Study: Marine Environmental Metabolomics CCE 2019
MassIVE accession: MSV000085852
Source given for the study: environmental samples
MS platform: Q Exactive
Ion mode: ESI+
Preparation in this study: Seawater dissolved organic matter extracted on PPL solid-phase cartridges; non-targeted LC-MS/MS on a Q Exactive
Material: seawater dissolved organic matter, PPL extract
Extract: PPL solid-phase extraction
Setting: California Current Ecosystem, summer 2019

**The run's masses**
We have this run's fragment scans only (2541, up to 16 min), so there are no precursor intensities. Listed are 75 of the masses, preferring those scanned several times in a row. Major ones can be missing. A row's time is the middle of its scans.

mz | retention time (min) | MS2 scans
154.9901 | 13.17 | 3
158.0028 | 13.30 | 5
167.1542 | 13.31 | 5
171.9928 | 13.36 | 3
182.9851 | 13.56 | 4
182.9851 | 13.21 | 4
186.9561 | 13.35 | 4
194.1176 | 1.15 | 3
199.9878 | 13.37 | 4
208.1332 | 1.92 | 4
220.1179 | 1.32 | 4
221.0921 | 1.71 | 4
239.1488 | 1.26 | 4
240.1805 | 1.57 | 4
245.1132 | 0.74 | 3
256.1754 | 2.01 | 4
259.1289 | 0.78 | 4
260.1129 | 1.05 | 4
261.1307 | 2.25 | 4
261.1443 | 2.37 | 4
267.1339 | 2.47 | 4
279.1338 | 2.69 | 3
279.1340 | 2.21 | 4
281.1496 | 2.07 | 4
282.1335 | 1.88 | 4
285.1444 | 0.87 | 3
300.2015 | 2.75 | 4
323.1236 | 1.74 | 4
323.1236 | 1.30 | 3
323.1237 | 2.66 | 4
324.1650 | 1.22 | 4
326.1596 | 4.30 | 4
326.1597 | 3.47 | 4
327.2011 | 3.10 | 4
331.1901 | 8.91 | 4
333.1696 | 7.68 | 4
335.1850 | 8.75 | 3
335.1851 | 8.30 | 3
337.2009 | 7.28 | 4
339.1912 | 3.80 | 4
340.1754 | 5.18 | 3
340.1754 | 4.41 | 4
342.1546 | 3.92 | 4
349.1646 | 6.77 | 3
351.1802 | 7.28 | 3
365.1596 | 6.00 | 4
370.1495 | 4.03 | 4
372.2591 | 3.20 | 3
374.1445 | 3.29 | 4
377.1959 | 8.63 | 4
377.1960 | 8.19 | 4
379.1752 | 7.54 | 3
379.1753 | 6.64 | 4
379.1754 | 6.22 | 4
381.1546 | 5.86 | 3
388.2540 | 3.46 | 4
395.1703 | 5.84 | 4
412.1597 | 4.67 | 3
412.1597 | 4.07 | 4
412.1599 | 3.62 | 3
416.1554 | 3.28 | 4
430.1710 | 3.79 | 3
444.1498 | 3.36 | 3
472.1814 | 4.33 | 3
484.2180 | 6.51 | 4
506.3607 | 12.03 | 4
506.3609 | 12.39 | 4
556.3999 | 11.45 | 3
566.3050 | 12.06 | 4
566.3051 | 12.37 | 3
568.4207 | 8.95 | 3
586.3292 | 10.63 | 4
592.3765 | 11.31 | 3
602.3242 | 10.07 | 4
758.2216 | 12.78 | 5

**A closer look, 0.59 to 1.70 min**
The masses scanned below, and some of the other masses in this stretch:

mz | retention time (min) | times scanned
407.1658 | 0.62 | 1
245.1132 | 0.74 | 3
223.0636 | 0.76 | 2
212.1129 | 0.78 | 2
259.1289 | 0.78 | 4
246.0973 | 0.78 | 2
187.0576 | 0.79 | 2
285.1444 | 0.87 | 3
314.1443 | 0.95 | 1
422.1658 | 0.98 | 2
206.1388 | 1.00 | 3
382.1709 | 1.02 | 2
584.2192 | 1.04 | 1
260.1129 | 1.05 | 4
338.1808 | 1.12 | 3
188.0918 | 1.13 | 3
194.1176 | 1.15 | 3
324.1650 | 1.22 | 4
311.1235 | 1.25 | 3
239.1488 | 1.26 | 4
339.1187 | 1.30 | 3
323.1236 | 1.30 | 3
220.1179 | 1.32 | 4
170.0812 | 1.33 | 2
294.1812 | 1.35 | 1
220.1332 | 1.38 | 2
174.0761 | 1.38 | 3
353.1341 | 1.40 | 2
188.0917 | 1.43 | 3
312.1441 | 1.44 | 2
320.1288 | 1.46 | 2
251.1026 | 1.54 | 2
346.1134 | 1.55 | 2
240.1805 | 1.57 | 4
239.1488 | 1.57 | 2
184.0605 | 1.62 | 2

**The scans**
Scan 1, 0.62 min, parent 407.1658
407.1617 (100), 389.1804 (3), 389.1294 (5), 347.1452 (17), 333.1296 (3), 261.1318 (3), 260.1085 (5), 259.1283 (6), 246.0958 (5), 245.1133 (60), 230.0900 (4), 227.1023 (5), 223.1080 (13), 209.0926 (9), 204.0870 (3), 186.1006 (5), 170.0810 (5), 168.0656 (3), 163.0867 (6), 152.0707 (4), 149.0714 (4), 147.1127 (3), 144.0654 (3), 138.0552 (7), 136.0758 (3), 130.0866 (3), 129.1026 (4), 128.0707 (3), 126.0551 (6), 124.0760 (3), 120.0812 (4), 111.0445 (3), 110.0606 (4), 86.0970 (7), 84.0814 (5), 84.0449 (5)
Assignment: Precursor loses C2H4O2 to 347.1452, C6H10O5 to 245.1133. Fragments with one fitting formula: 163.0867 C9H11N2O+, 152.0707 C8H10NO2+, 138.0552 C7H8NO2+, 136.0758 C8H10NO+, 130.0866 C6H12NO2+, 129.1026 C6H13N2O+, 126.0551 C6H8NO2+, 124.0760 C7H10NO+, 120.0812 C8H10N+, 111.0445 C6H7O2+, 110.0606 C6H8NO+, 86.0970 C5H12N+, 84.0814 C5H10N+, 84.0449 C4H6NO+.

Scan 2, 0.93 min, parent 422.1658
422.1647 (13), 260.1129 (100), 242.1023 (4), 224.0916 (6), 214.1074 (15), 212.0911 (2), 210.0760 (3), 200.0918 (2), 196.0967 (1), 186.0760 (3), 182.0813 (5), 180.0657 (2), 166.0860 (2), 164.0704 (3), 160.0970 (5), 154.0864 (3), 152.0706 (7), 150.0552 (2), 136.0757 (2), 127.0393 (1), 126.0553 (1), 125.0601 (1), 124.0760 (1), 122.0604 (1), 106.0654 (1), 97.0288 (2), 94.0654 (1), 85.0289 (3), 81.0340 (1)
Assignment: Level 3: related to the [M+H]+ ion of a known compound, OCC(O)C(OC1OC(CO)C(O)C(O)C1O)C(O)C(O)CNc1ccc(O)cc1, with -CH2 (-14.0157 Da). That gives C17H27NO11 ([M+H]+). The link is tentative.
Assigned peaks: 85.0289 C4H5O2+; 97.0288 C5H5O2+; 122.0604 C7H8NO+; 127.0393 C6H7O3+; 136.0757 C8H10NO+; 152.0706 C8H10NO2+; 224.0916 C11H14NO4+ (C6H14O7 lost); 242.1023 C11H16NO5+ (C6H12O6 lost); 260.1129 C11H18NO6+ (C6H10O5 lost); 422.1647 C17H28NO11+ (precursor)

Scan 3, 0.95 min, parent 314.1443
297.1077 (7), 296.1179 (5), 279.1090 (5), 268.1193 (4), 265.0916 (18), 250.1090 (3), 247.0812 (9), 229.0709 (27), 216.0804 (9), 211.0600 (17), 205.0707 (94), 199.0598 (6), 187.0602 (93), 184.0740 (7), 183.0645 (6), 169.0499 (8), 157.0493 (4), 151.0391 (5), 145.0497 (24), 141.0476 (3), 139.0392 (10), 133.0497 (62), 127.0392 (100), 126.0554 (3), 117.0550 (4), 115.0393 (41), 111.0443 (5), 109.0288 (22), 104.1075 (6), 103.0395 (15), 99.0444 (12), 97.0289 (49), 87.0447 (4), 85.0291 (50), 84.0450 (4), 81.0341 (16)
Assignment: Ion C11H24NO9+, likely [M+NH4]+ of C11H20O9; structure open.
Assigned peaks: 81.0341 C5H5O+; 85.0291 C4H5O2+; 97.0289 C5H5O2+; 99.0444 C5H7O2+; 103.0395 C4H7O3+; 109.0288 C6H5O2+; 111.0443 C6H7O2+; 115.0393 C5H7O3+; 117.0550 C5H9O3+ (C6H15NO6 lost); 127.0392 C6H7O3+; 133.0497 C5H9O4+ (C6H15NO5 lost); 139.0392 C7H7O3+; 145.0497 C6H9O4+; 151.0391 C8H7O3+; 157.0493 C7H9O4+; 169.0499 C8H9O4+; 187.0602 C8H11O5+; 199.0598 C9H11O5+; 205.0707 C8H13O6+; 211.0600 C10H11O5+; 229.0709 C10H13O6+; 247.0812 C10H15O7+; 265.0916 C10H17O8+; 279.1090 C11H19O8+ (H2O + NH3 lost)

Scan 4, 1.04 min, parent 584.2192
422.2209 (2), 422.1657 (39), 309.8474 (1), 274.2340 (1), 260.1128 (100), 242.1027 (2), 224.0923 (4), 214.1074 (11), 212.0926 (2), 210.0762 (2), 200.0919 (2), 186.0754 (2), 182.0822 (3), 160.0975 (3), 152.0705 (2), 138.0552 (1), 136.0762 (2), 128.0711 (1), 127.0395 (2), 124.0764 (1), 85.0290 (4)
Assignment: Unassigned.

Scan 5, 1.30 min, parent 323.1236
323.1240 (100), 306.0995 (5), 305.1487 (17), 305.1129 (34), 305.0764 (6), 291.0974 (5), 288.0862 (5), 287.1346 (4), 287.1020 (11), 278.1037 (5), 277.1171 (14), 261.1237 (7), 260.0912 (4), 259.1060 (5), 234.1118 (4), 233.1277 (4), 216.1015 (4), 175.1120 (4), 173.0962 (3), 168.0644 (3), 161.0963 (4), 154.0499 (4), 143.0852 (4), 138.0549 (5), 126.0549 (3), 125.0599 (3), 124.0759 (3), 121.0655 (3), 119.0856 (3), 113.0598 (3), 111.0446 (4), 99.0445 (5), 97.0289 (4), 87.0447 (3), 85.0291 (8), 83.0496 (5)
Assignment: Ion formula C15H19N2O6+; adduct and structure open.

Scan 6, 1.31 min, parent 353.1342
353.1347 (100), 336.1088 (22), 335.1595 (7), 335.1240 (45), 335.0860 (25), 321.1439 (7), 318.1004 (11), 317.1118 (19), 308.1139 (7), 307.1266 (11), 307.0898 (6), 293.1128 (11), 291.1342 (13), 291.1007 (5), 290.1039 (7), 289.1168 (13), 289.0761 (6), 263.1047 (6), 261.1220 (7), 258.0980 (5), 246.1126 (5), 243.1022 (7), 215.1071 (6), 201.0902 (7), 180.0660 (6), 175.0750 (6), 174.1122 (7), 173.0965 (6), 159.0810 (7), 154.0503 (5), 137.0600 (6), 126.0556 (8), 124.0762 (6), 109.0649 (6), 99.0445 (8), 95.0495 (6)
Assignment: Best ion formula, uncertain: C16H21N2O7+.
Assigned peaks: 95.0495 C6H7O+; 99.0445 C5H7O2+; 109.0649 C7H9O+; 124.0762 C7H10NO+; 126.0556 C6H8NO2+; 137.0600 C8H9O2+; 154.0503 C7H8NO3+ (C9H13NO4 lost); 159.0810 C11H11O+ (C5H10N2O6 lost); 173.0965 C12H13O+ (C4H8N2O6 lost); 174.1122 C8H16NO3+ (C8H5NO4 lost); 175.0750 C11H11O2+ (C5H10N2O5 lost); 180.0660 C9H10NO3+ (C7H11NO4 lost); 215.1071 C14H15O2+ (C2H6N2O5 lost); 243.1022 C15H15O3+ (CH6N2O4 lost); 246.1126 C14H16NO3+ (C2H5NO4 lost); 258.0980 C11H16NO6+ (C5H5NO lost); 289.1168 C12H19NO7+•; 290.1039 C15H16NO5+ (CH5NO2 lost); 291.1342 C15H19N2O4+ (CH2O3 lost); 308.1139 C15H18NO6+ (CH3NO lost); 335.1240 C16H19N2O6+ (H2O lost); 336.1088 C16H18NO7+ (NH3 lost); 353.1347 C16H21N2O7+ (precursor)

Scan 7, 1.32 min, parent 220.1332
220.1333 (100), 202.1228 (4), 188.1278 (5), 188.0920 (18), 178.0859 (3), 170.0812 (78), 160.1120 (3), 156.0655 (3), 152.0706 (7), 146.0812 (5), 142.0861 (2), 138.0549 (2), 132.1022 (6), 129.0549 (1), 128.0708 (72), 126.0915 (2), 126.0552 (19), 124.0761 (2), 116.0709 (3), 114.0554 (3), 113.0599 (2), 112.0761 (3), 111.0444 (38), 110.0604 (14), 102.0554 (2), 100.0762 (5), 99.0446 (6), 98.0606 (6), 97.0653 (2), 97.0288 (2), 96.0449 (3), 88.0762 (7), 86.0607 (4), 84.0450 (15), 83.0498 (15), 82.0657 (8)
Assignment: Ion C13H18NO2+, likely [M+H]+ of C13H17NO2; structure open.
Assigned peaks: 82.0657 C5H8N+ (C8H10O2 lost); 83.0498 C5H7O+ (C8H11NO lost); 84.0450 C4H6NO+ (C9H12O lost); 86.0607 C4H8NO+ (C9H10O lost); 88.0762 C4H10NO+ (C9H8O lost); 98.0606 C5H8NO+ (C8H10O lost); 99.0446 C5H7O2+ (C8H11N lost); 100.0762 C5H10NO+ (C8H8O lost); 110.0604 C6H8NO+ (C7H10O lost); 111.0444 C6H7O2+ (C7H11N lost); 126.0552 C6H8NO2+ (C7H10 lost); 128.0708 C6H10NO2+ (C7H8 lost); 132.1022 C6H14NO2+ (C7H4 lost); 152.0706 C8H10NO2+ (C5H8 lost); 202.1228 C13H16NO+ (H2O lost); 220.1333 C13H18NO2+ (precursor)

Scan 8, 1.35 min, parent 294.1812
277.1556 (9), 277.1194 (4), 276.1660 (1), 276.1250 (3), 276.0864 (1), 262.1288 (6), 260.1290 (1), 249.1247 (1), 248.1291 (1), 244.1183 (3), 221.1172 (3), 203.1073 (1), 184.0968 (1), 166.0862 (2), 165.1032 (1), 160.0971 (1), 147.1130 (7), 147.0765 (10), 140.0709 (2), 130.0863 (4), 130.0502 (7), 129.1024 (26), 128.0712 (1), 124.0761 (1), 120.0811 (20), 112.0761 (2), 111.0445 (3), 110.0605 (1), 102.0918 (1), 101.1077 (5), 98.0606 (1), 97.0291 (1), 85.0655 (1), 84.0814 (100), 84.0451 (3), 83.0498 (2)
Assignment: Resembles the [M+H]+ spectrum of a known compound (NCCCCC(NC(=O)Cc1ccccc1)C(=O)O, m/z 265.1547); the precursor differs by +CH3N. Ion C15H24N3O3+, neutral C15H23N3O3. Treat the relationship as a lead only.
Assigned peaks: 84.0814 C5H10N+; 85.0655 C5H9O+; 101.1077 C5H13N2+ (C10H11NO3 lost); 102.0918 C5H12NO+ (C10H12N2O2 lost); 112.0761 C6H10NO+ (C9H14N2O2 lost); 120.0811 C8H10N+ (C7H14N2O3 lost); 129.1024 C6H13N2O+ (C9H11NO2 lost); 130.0863 C6H12NO2+ (C9H12N2O lost); 147.1130 C6H15N2O2+ (C9H9NO lost); 165.1032 C9H13N2O+ (C6H11NO2 lost); 248.1291 C14H18NO3+ (CH6N2 lost); 277.1556 C15H21N2O3+ (NH3 lost)

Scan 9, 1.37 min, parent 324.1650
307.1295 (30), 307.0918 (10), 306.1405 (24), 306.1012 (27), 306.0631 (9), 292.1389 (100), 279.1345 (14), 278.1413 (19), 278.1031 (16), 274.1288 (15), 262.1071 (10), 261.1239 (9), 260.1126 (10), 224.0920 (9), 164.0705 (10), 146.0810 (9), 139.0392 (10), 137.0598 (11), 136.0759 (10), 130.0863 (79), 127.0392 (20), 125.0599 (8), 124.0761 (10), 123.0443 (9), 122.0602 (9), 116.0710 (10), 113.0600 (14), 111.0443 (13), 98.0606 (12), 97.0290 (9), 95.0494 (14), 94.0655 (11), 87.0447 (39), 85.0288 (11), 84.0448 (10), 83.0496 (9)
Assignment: Best ion formula, uncertain: C13H26NO8+.
Assigned peaks: 83.0496 C5H7O+; 84.0448 C4H6NO+; 85.0288 C4H5O2+; 87.0447 C4H7O2+; 94.0655 C6H8N+; 95.0494 C6H7O+; 97.0290 C5H5O2+; 98.0606 C5H8NO+; 111.0443 C6H7O2+; 113.0600 C6H9O2+; 116.0710 C5H10NO2+; 122.0602 C7H8NO+; 123.0443 C7H7O2+; 124.0761 C7H10NO+; 125.0599 C7H9O2+; 127.0392 C6H7O3+; 130.0863 C6H12NO2+ (C7H14O6 lost); 136.0759 C8H10NO+; 137.0598 C8H9O2+; 139.0392 C7H7O3+; 146.0810 C6H12NO3+ (C7H14O5 lost); 164.0705 C9H10NO2+; 224.0920 C11H14NO4+; 260.1126 C11H18NO6+; 274.1288 C12H20NO6+

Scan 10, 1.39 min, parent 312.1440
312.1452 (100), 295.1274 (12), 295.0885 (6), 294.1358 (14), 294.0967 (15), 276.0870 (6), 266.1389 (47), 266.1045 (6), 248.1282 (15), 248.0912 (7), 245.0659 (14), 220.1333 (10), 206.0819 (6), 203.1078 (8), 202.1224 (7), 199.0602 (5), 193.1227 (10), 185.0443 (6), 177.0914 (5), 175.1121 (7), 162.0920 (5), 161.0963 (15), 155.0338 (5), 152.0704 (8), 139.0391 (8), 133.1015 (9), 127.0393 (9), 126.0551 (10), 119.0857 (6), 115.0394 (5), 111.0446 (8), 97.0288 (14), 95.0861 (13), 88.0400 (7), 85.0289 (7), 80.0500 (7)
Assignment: [M+H]+ of C15H21NO6; a weak lead is Domoic acid, CC(=CC=CC(C)C(=O)O)C1CNC(C(=O)O)C1CC(=O)O or something close to it.
Assigned peaks: 80.0500 C5H6N+; 85.0289 C4H5O2+; 88.0400 C3H6NO2+; 95.0861 C7H11+; 97.0288 C5H5O2+; 111.0446 C6H7O2+; 115.0394 C5H7O3+ (C10H15NO3 lost); 119.0857 C9H11+ (C6H11NO6 lost); 126.0551 C6H8NO2+ (C9H14O4 lost); 127.0393 C6H7O3+ (C9H15NO3 lost); 133.1015 C10H13+ (C5H9NO6 lost); 139.0391 C7H7O3+ (C8H15NO3 lost); 152.0704 C8H10NO2+ (C7H12O4 lost); 155.0338 C7H7O4+ (C8H15NO2 lost); 161.0963 C11H13O+ (C4H9NO5 lost); 162.0920 C10H12NO+ (C5H10O5 lost); 175.1121 C12H15O+ (C3H7NO5 lost); 177.0914 C11H13O2+ (C4H9NO4 lost); 185.0443 C8H9O5+ (C7H13NO lost); 193.1227 C12H17O2+ (C3H5NO4 lost); 199.0602 C9H11O5+ (C6H11NO lost); 202.1224 C13H16NO+ (C2H6O5 lost); 203.1078 C13H15O2+ (C2H7NO4 lost); 206.0819 C11H12NO3+ (C4H10O3 lost); 220.1333 C13H18NO2+ (C2H4O4 lost); 248.1282 C14H18NO3+ (CH2O2 + H2O lost); 266.1389 C14H20NO4+ (CH2O2 lost); 312.1452 C15H22NO6+ (precursor)
Candidates for C15H21NO6 [M+H]+, with the chance of each: Domoic acid, CC(=CC=CC(C)C(=O)O)C1CNC(C(=O)O)C1CC(=O)O: 36%; not listed: 64%

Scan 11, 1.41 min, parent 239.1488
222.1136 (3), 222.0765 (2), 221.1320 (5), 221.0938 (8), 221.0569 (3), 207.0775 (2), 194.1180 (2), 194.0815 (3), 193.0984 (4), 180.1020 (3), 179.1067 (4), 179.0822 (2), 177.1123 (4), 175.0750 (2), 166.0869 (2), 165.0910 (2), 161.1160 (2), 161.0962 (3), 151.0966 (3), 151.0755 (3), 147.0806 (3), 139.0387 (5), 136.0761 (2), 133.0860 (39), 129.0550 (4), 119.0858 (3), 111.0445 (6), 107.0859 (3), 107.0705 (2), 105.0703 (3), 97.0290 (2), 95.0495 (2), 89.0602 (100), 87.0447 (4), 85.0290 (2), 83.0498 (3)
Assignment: Likely pentaethylene glycol, OCCOCCOCCOCCOCCO (C10H22O6, [M+H]+). Likely class: Organooxygen compounds.
Assigned peaks: 89.0602 C4H9O2+ from *CCOCCO; 111.0445 C6H7O2+; 133.0860 C6H13O3+ from *CCOCCOCCO
Candidates for C10H22O6 [M+H]+, with the chance of each: pentaethylene glycol, OCCOCCOCCOCCOCCO: 80%; not listed: 20%

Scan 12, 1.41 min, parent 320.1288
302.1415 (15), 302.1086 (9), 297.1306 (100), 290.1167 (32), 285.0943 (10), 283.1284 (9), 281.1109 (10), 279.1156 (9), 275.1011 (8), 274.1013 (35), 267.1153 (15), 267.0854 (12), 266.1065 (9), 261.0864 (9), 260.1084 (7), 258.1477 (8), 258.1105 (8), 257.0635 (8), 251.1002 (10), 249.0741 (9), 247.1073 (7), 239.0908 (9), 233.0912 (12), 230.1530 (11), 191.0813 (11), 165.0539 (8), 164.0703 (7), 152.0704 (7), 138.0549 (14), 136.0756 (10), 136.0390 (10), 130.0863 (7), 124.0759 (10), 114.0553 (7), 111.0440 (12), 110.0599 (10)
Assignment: Fragments with one fitting formula: 138.0549 C7H8NO2+, 130.0863 C6H12NO2+, 124.0759 C7H10NO+, 114.0553 C5H8NO2+, 111.0440 C6H7O2+, 110.0599 C6H8NO+.

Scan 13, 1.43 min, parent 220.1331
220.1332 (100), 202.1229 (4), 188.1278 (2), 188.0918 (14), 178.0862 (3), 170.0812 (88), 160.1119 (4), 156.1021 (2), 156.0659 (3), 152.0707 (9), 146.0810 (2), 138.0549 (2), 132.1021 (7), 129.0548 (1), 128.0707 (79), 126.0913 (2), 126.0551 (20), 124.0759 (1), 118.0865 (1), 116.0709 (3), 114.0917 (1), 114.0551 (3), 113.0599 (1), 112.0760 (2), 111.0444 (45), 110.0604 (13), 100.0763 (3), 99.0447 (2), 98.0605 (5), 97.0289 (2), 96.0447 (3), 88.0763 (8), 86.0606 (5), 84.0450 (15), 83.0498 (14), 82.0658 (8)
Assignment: Ion C13H18NO2+, likely [M+H]+ of C13H17NO2; structure open.
Assigned peaks: 82.0658 C5H8N+ (C8H10O2 lost); 83.0498 C5H7O+ (C8H11NO lost); 84.0450 C4H6NO+ (C9H12O lost); 86.0606 C4H8NO+ (C9H10O lost); 88.0763 C4H10NO+ (C9H8O lost); 98.0605 C5H8NO+ (C8H10O lost); 110.0604 C6H8NO+ (C7H10O lost); 111.0444 C6H7O2+ (C7H11N lost); 126.0551 C6H8NO2+ (C7H10 lost); 128.0707 C6H10NO2+ (C7H8 lost); 132.1021 C6H14NO2+ (C7H4 lost); 152.0707 C8H10NO2+ (C5H8 lost); 160.1119 C11H14N+ (C2H4O2 lost); 220.1332 C13H18NO2+ (precursor)

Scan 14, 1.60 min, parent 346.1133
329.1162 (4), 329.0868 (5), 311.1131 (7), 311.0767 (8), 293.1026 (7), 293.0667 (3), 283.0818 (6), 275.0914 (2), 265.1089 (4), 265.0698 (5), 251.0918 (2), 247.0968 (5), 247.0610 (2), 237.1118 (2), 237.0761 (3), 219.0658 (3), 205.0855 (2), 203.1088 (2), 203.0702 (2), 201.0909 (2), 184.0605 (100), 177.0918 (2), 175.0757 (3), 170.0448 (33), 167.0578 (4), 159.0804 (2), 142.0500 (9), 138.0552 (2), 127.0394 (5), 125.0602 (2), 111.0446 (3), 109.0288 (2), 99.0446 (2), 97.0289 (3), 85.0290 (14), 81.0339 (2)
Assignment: Ion formula C14H20NO9+; adduct and structure open.
Assigned peaks: 85.0290 C4H5O2+; 127.0394 C6H7O3+; 142.0500 C6H8NO3+; 170.0448 C7H8NO4+ (C7H12O5 lost); 184.0605 C8H10NO4+ (C6H10O5 lost); 283.0818 C13H15O7+ (CH5NO2 lost); 311.0767 C14H15O8+ (H2O + NH3 lost); 329.0868 C14H17O9+ (NH3 lost)

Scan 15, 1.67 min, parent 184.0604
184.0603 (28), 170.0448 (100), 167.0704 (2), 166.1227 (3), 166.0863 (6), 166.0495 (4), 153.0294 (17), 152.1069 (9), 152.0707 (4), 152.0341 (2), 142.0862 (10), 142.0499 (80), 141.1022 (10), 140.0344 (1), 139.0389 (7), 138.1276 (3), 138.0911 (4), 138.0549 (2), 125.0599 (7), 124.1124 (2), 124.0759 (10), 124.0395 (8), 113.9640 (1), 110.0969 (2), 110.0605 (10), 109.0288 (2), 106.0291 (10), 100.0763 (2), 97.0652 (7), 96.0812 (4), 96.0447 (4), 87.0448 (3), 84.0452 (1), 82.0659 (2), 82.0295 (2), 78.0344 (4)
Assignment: Ion C8H10NO4+, likely [M+H]+ of C8H9NO4; structure open. Likely class: Pyridines and derivatives.
Assigned peaks: 78.0344 C5H4N+ (C3H6O4 lost); 96.0812 C6H10N+ (C2O4 lost); 97.0652 C6H9O+ (C2HNO3 lost); 106.0291 C6H4NO+ (C2H6O3 lost); 110.0605 C6H8NO+ (C2H2O3 lost); 124.0395 C6H6NO2+ (C2H4O2 lost); 125.0599 C7H9O2+ (CHNO2 lost); 139.0389 C7H7O3+ (CH3NO lost); 142.0499 C6H8NO3+ (C2H2O lost); 166.0495 C8H8NO3+ (H2O lost); 170.0448 C7H8NO4+ (CH2 lost); 184.0603 C8H10NO4+ (precursor)
Candidates for C8H9NO4 [M+H]+, with the chance of each: methyl 5-(dihydroxymethyl)pyridine-2-carboxylate, COC(=O)c1ccc(C(O)O)cn1: 16%; not listed: 84%

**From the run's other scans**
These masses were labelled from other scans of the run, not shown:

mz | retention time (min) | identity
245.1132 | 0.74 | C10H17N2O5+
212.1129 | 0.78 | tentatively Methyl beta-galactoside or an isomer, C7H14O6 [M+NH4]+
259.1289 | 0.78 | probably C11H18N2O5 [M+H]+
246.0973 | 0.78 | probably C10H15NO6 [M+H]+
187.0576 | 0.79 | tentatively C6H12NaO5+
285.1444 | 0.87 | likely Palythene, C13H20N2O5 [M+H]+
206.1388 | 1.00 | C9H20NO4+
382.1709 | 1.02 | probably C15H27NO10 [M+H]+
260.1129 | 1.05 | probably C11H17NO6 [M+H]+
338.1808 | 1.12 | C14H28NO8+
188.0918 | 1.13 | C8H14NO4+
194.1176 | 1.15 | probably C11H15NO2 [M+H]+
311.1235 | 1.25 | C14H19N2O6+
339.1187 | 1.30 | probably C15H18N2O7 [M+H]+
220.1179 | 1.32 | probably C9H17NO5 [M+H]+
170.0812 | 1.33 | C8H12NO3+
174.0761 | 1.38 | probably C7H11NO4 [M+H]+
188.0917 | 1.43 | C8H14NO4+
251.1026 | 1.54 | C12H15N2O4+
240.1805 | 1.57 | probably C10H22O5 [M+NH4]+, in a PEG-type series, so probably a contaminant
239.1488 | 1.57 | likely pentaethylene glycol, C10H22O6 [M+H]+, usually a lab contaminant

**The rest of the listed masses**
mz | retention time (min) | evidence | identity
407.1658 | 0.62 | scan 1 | unknown
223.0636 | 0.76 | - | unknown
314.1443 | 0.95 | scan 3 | probably C11H20O9 [M+NH4]+
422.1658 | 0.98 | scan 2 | probably C17H27NO11 [M+H]+
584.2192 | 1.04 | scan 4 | unknown
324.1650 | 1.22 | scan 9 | tentatively C13H26NO8+
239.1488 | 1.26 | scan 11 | likely pentaethylene glycol, C10H22O6 [M+H]+, usually a lab contaminant
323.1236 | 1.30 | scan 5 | probably C15H19N2O6+
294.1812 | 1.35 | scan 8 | probably C15H23N3O3 [M+H]+
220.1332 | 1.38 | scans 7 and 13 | probably C13H17NO2 [M+H]+
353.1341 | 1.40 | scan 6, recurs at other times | tentatively C16H21N2O7+ (perhaps background, or a peak's tail)
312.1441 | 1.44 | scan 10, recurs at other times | tentatively Domoic acid or an isomer, C15H21NO6 [M+H]+ (perhaps background, or a peak's tail)
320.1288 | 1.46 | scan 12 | unknown
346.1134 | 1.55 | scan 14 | C14H20NO9+
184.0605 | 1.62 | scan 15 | probably C8H9NO4 [M+H]+